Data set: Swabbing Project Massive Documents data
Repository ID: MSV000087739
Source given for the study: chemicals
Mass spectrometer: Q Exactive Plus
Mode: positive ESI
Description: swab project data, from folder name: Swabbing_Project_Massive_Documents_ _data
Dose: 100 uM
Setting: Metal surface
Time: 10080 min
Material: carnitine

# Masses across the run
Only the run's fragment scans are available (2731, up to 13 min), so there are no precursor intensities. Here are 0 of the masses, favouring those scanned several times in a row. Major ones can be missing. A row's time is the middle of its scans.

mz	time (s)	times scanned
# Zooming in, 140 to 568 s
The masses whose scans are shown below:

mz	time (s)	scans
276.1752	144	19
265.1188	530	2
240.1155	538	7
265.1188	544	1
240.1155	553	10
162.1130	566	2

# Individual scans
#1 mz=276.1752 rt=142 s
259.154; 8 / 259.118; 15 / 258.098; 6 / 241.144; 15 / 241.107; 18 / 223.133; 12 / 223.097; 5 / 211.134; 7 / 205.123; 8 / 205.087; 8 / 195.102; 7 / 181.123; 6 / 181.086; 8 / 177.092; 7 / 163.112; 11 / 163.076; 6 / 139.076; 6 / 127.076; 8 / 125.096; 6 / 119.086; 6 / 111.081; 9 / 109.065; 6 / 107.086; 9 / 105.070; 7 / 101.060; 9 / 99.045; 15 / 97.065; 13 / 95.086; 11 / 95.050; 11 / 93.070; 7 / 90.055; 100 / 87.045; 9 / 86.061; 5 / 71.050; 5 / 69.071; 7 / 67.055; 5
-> Ion formula probably C20H22N+. The call may need more than this one scan. Much of the strong signal is not assigned to this ion.

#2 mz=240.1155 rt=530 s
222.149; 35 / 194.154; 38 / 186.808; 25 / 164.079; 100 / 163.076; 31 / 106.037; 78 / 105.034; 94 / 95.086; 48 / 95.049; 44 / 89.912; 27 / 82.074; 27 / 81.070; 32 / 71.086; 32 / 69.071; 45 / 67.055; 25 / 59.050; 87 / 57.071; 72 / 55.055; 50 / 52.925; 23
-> Ion formula probably C13H19ClNO+.
Peaks:
  55.055 = C4H7+
  57.071 = C4H9+
  59.050 = C3H7O+
  67.055 = C5H7+
  69.071 = C5H9+
  71.086 = C5H11+
  81.070 = C6H9+
  95.049 = C6H7O+
  95.086 = C7H11+
  105.034 = C7H5O+
Chance of each structure for C13H18ClNO [M+H]+:
  N-(6-chlorohexyl)benzamide, O=C(NCCCCCCCl)c1ccccc1, p=32%
  other, p=68%

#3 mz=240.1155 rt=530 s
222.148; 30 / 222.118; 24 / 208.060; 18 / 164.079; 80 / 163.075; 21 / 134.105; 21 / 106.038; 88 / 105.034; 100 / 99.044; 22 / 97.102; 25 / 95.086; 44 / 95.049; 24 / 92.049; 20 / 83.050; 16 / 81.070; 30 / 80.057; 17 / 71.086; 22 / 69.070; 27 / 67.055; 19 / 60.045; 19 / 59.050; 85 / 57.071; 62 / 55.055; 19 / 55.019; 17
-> Ion formula probably C13H19ClNO+.
Peaks:
  55.019 = C3H3O+
  55.055 = C4H7+
  57.071 = C4H9+
  59.050 = C3H7O+
  60.045 = C2H6NO+
  67.055 = C5H7+
  69.070 = C5H9+
  71.086 = C5H11+
  81.070 = C6H9+
  83.050 = C5H7O+
  92.049 = C6H6N+
  95.049 = C6H7O+
  95.086 = C7H11+
  97.102 = C7H13+
  105.034 = C7H5O+
Chance of each structure for C13H18ClNO [M+H]+:
  N-(6-chlorohexyl)benzamide, O=C(NCCCCCCCl)c1ccccc1, p=32%
  other, p=68%

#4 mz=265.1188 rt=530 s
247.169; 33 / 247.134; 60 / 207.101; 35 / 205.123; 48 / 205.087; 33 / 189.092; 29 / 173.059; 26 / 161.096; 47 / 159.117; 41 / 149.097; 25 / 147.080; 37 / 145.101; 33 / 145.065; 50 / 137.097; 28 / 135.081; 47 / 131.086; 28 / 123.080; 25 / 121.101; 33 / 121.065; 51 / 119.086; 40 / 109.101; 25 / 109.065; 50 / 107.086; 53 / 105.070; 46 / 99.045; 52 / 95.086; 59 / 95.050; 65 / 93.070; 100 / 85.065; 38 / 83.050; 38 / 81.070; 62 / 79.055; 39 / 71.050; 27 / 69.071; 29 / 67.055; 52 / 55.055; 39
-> The ion is C13H17N2O4+. A better scan would help confirm this.
Peaks:
  55.055 = C4H7+
  67.055 = C5H7+
  69.071 = C5H9+
  71.050 = C4H7O+
  79.055 = C6H7+
  81.070 = C6H9+
  83.050 = C5H7O+
  85.065 = C5H9O+
  93.070 = C7H9+
  95.050 = C6H7O+
  95.086 = C7H11+
  99.045 = C5H7O2+
  105.070 = C8H9+
  107.086 = C8H11+
  109.065 = C7H9O+
  109.101 = C8H13+
  119.086 = C9H11+
  121.065 = C8H9O+
  121.101 = C9H13+
  123.080 = C8H11O+
  131.086 = C10H11+
  135.081 = C9H11O+
  137.097 = C9H13O+
  145.065 = C10H9O+
  145.101 = C11H13+
  147.080 = C10H11O+
  149.097 = C10H13O+
  159.117 = C12H15+
  161.096 = C11H13O+
  173.059 = C11H9O2+ loss of C2H8N2O2
  189.092 = C12H13O2+ loss of CH4N2O2
  205.087 = C12H13O3+ loss of CH4N2O
  207.101 = C12H15O3+ loss of CH2N2O

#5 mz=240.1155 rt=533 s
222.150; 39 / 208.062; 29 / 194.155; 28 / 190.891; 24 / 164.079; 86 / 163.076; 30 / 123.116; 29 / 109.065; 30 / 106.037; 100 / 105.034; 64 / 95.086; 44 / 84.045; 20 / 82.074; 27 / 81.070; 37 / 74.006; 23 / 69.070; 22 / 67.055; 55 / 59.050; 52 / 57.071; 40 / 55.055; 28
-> Ion formula probably C13H19ClNO+. A better scan would help confirm this.
Peaks:
  55.055 = C4H7+
  57.071 = C4H9+
  59.050 = C3H7O+
  67.055 = C5H7+
  69.070 = C5H9+
  81.070 = C6H9+
  84.045 = C4H6NO+
  95.086 = C7H11+
  105.034 = C7H5O+
  109.065 = C7H9O+
  123.116 = C9H15+

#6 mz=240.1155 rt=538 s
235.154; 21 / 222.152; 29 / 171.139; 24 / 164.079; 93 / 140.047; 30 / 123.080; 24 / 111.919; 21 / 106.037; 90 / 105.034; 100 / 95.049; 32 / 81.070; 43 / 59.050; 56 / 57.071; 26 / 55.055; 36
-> Ion formula probably C13H19ClNO+.
Peaks:
  55.055 = C4H7+
  57.071 = C4H9+
  59.050 = C3H7O+
  81.070 = C6H9+
  95.049 = C6H7O+
  105.034 = C7H5O+
  123.080 = C8H11O+

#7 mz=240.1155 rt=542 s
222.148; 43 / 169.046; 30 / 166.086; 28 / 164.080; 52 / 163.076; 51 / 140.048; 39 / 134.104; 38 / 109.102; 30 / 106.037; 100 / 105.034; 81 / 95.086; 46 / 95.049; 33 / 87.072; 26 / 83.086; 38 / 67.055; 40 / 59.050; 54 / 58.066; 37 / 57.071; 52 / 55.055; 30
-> Ion formula probably C13H19ClNO+. A better scan would help confirm this.
Peaks:
  55.055 = C4H7+
  57.071 = C4H9+
  58.066 = C3H8N+
  59.050 = C3H7O+
  67.055 = C5H7+
  83.086 = C6H11+
  95.049 = C6H7O+
  95.086 = C7H11+
  105.034 = C7H5O+
  109.102 = C8H13+

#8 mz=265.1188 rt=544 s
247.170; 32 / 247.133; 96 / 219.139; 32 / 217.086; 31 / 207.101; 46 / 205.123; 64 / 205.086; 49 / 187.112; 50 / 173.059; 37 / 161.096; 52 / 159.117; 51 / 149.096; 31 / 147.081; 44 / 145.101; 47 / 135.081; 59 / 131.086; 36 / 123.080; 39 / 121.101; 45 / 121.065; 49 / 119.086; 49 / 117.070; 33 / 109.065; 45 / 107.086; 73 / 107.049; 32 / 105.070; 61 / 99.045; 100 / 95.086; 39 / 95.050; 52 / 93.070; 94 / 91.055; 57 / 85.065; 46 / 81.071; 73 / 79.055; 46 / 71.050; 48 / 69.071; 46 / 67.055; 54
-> The ion is C13H17N2O4+. A better scan would help confirm this.
Peaks:
  67.055 = C5H7+
  69.071 = C5H9+
  71.050 = C4H7O+
  79.055 = C6H7+
  81.071 = C6H9+
  85.065 = C5H9O+
  91.055 = C7H7+
  93.070 = C7H9+
  95.050 = C6H7O+
  95.086 = C7H11+
  99.045 = C5H7O2+
  105.070 = C8H9+
  107.049 = C7H7O+
  107.086 = C8H11+
  109.065 = C7H9O+
  117.070 = C9H9+
  119.086 = C9H11+
  121.065 = C8H9O+
  121.101 = C9H13+
  123.080 = C8H11O+
  131.086 = C10H11+
  135.081 = C9H11O+
  145.101 = C11H13+
  147.081 = C10H11O+
  149.096 = C10H13O+
  159.117 = C12H15+
  161.096 = C11H13O+
  173.059 = C11H9O2+ loss of C2H8N2O2
  205.086 = C12H13O3+ loss of CH4N2O
  207.101 = C12H15O3+ loss of CH2N2O

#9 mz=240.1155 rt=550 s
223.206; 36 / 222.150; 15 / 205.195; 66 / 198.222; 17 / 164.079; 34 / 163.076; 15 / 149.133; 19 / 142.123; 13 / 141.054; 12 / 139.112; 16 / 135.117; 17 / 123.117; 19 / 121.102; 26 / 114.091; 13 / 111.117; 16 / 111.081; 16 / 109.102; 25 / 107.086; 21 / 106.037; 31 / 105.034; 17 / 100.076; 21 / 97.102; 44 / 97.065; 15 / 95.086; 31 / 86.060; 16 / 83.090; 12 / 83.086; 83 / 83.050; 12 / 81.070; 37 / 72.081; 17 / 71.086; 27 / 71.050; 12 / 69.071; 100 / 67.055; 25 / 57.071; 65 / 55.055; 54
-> Ion formula probably C13H19ClNO+.
Peaks:
  55.055 = C4H7+
  57.071 = C4H9+
  67.055 = C5H7+
  69.071 = C5H9+
  71.050 = C4H7O+
  71.086 = C5H11+
  72.081 = C4H10N+
  81.070 = C6H9+
  83.050 = C5H7O+
  83.086 = C6H11+
  86.060 = C4H8NO+
  95.086 = C7H11+
  97.065 = C6H9O+
  97.102 = C7H13+
  100.076 = C5H10NO+
  105.034 = C7H5O+
  107.086 = C8H11+
  109.102 = C8H13+
  111.081 = C7H11O+
  111.117 = C8H15+
  114.091 = C6H12NO+
  121.102 = C9H13+
  123.117 = C9H15+
  135.117 = C10H15+
  139.112 = C9H15O+
  142.123 = C8H16NO+ loss of C5H3Cl
  149.133 = C11H17+ loss of C2H2ClNO

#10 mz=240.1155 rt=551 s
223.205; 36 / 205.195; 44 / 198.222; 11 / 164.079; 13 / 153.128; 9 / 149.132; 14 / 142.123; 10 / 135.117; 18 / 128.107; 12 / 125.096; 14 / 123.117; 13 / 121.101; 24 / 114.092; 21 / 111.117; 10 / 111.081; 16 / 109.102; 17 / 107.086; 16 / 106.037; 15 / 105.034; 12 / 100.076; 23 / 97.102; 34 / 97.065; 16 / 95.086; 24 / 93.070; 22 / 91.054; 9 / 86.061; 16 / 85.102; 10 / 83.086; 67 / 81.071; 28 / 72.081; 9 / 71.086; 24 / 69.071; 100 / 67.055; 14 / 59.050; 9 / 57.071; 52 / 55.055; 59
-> Ion formula probably C13H19ClNO+.
Peaks:
  55.055 = C4H7+
  57.071 = C4H9+
  59.050 = C3H7O+
  67.055 = C5H7+
  69.071 = C5H9+
  71.086 = C5H11+
  72.081 = C4H10N+
  81.071 = C6H9+
  83.086 = C6H11+
  85.102 = C6H13+
  86.061 = C4H8NO+
  91.054 = C7H7+
  93.070 = C7H9+
  95.086 = C7H11+
  97.065 = C6H9O+
  97.102 = C7H13+
  100.076 = C5H10NO+
  105.034 = C7H5O+
  107.086 = C8H11+
  109.102 = C8H13+
  111.081 = C7H11O+
  111.117 = C8H15+
  114.092 = C6H12NO+
  121.101 = C9H13+
  123.117 = C9H15+
  125.096 = C8H13O+
  128.107 = C7H14NO+
  135.117 = C10H15+
  142.123 = C8H16NO+ loss of C5H3Cl
  149.132 = C11H17+ loss of C2H2ClNO
  153.128 = C10H17O+ loss of C3H2ClN

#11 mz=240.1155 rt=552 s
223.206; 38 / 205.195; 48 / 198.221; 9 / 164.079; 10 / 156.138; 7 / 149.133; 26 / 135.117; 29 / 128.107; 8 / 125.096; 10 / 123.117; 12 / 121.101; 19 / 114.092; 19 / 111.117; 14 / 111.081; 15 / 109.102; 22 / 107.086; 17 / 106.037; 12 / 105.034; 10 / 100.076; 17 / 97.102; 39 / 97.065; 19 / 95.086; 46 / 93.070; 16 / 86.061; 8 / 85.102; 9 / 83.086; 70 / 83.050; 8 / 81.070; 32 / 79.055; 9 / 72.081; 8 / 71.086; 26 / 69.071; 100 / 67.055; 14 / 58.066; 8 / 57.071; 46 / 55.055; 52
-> Ion formula probably C13H19ClNO+.
Peaks:
  55.055 = C4H7+
  57.071 = C4H9+
  58.066 = C3H8N+
  67.055 = C5H7+
  69.071 = C5H9+
  71.086 = C5H11+
  72.081 = C4H10N+
  79.055 = C6H7+
  81.070 = C6H9+
  83.050 = C5H7O+
  83.086 = C6H11+
  85.102 = C6H13+
  86.061 = C4H8NO+
  93.070 = C7H9+
  95.086 = C7H11+
  97.065 = C6H9O+
  97.102 = C7H13+
  100.076 = C5H10NO+
  105.034 = C7H5O+
  107.086 = C8H11+
  109.102 = C8H13+
  111.081 = C7H11O+
  111.117 = C8H15+
  114.092 = C6H12NO+
  121.101 = C9H13+
  123.117 = C9H15+
  125.096 = C8H13O+
  128.107 = C7H14NO+
  135.117 = C10H15+
  149.133 = C11H17+ loss of C2H2ClNO
  156.138 = C9H18NO+ loss of C4HCl

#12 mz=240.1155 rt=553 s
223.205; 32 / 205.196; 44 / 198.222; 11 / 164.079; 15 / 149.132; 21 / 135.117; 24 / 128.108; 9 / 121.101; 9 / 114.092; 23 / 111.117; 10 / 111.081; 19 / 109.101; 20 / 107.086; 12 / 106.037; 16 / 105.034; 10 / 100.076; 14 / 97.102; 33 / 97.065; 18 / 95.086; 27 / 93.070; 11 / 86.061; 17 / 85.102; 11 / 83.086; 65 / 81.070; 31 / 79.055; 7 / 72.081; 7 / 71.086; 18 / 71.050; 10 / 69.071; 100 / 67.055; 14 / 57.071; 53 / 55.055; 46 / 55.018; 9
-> Ion formula probably C13H19ClNO+.
Peaks:
  55.018 = C3H3O+
  55.055 = C4H7+
  57.071 = C4H9+
  67.055 = C5H7+
  69.071 = C5H9+
  71.050 = C4H7O+
  71.086 = C5H11+
  72.081 = C4H10N+
  79.055 = C6H7+
  81.070 = C6H9+
  83.086 = C6H11+
  85.102 = C6H13+
  86.061 = C4H8NO+
  93.070 = C7H9+
  95.086 = C7H11+
  97.065 = C6H9O+
  97.102 = C7H13+
  100.076 = C5H10NO+
  105.034 = C7H5O+
  107.086 = C8H11+
  109.101 = C8H13+
  111.081 = C7H11O+
  111.117 = C8H15+
  114.092 = C6H12NO+
  121.101 = C9H13+
  128.108 = C7H14NO+
  135.117 = C10H15+
  149.132 = C11H17+ loss of C2H2ClNO

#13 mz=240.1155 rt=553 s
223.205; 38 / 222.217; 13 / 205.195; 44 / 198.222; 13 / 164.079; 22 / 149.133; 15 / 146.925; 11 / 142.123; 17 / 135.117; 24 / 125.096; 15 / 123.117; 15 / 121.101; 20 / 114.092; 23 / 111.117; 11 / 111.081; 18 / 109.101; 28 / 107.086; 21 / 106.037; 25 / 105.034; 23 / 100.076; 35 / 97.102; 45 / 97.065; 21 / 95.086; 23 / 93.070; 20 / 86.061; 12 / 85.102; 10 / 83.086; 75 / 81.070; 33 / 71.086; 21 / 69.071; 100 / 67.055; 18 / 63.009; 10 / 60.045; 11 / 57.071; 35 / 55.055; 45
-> Ion formula probably C13H19ClNO+.
Peaks:
  55.055 = C4H7+
  57.071 = C4H9+
  60.045 = C2H6NO+
  67.055 = C5H7+
  69.071 = C5H9+
  71.086 = C5H11+
  81.070 = C6H9+
  83.086 = C6H11+
  85.102 = C6H13+
  86.061 = C4H8NO+
  93.070 = C7H9+
  95.086 = C7H11+
  97.065 = C6H9O+
  97.102 = C7H13+
  100.076 = C5H10NO+
  105.034 = C7H5O+
  107.086 = C8H11+
  109.101 = C8H13+
  111.081 = C7H11O+
  111.117 = C8H15+
  114.092 = C6H12NO+
  121.101 = C9H13+
  123.117 = C9H15+
  125.096 = C8H13O+
  135.117 = C10H15+
  142.123 = C8H16NO+ loss of C5H3Cl
  149.133 = C11H17+ loss of C2H2ClNO

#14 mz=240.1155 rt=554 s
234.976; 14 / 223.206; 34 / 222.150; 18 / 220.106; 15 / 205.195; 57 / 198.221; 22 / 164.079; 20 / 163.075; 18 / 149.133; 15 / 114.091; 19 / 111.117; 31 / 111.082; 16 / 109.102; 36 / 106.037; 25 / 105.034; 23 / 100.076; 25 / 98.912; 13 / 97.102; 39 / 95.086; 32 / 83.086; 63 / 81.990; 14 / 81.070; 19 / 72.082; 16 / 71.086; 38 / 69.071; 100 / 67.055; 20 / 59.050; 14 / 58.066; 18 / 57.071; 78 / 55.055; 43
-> Ion formula probably C13H19ClNO+.
Peaks:
  55.055 = C4H7+
  57.071 = C4H9+
  58.066 = C3H8N+
  59.050 = C3H7O+
  67.055 = C5H7+
  69.071 = C5H9+
  71.086 = C5H11+
  72.082 = C4H10N+
  81.070 = C6H9+
  83.086 = C6H11+
  95.086 = C7H11+
  97.102 = C7H13+
  100.076 = C5H10NO+
  105.034 = C7H5O+
  109.102 = C8H13+
  111.082 = C7H11O+
  111.117 = C8H15+
  114.091 = C6H12NO+
  149.133 = C11H17+ loss of C2H2ClNO

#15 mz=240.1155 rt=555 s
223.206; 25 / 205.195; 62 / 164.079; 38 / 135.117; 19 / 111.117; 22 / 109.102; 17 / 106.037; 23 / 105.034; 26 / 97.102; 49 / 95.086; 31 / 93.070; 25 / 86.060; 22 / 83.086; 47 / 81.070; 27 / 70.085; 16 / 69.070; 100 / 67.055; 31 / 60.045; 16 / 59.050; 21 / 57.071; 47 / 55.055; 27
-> Ion formula probably C13H19ClNO+.
Peaks:
  55.055 = C4H7+
  57.071 = C4H9+
  59.050 = C3H7O+
  60.045 = C2H6NO+
  67.055 = C5H7+
  69.070 = C5H9+
  81.070 = C6H9+
  83.086 = C6H11+
  86.060 = C4H8NO+
  93.070 = C7H9+
  95.086 = C7H11+
  97.102 = C7H13+
  105.034 = C7H5O+
  109.102 = C8H13+
  111.117 = C8H15+
  135.117 = C10H15+

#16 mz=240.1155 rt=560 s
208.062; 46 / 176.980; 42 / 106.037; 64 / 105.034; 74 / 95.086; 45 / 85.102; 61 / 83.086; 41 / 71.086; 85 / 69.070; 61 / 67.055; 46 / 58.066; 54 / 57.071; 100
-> Ion formula probably C13H19ClNO+. A better scan would help confirm this.
Peaks:
  57.071 = C4H9+
  58.066 = C3H8N+
  67.055 = C5H7+
  69.070 = C5H9+
  71.086 = C5H11+
  83.086 = C6H11+
  85.102 = C6H13+
  95.086 = C7H11+
  105.034 = C7H5O+

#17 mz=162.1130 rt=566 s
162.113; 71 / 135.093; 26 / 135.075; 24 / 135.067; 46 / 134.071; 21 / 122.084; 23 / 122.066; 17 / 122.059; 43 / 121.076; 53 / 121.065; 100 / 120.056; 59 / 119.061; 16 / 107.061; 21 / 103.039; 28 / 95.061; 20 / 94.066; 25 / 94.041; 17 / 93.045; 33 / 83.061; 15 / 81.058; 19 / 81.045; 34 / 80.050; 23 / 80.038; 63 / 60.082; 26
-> The ion is C7H16NO3+. A better scan would help confirm this.

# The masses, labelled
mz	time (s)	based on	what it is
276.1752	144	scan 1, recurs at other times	tentatively C20H22N+ (the spectrum may be mixed) (perhaps background, or a peak's tail)
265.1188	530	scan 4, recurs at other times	probably C13H17N2O4+ (perhaps background, or a peak's tail)
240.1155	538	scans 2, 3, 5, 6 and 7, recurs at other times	tentatively C13H19ClNO+ (perhaps background, or a peak's tail)
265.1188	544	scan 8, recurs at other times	probably C13H17N2O4+ (perhaps background, or a peak's tail)
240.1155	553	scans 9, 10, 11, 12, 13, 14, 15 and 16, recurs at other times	tentatively C13H19ClNO+ (perhaps background, or a peak's tail)
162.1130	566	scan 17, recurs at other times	probably C7H16NO3+ (perhaps background, or a peak's tail)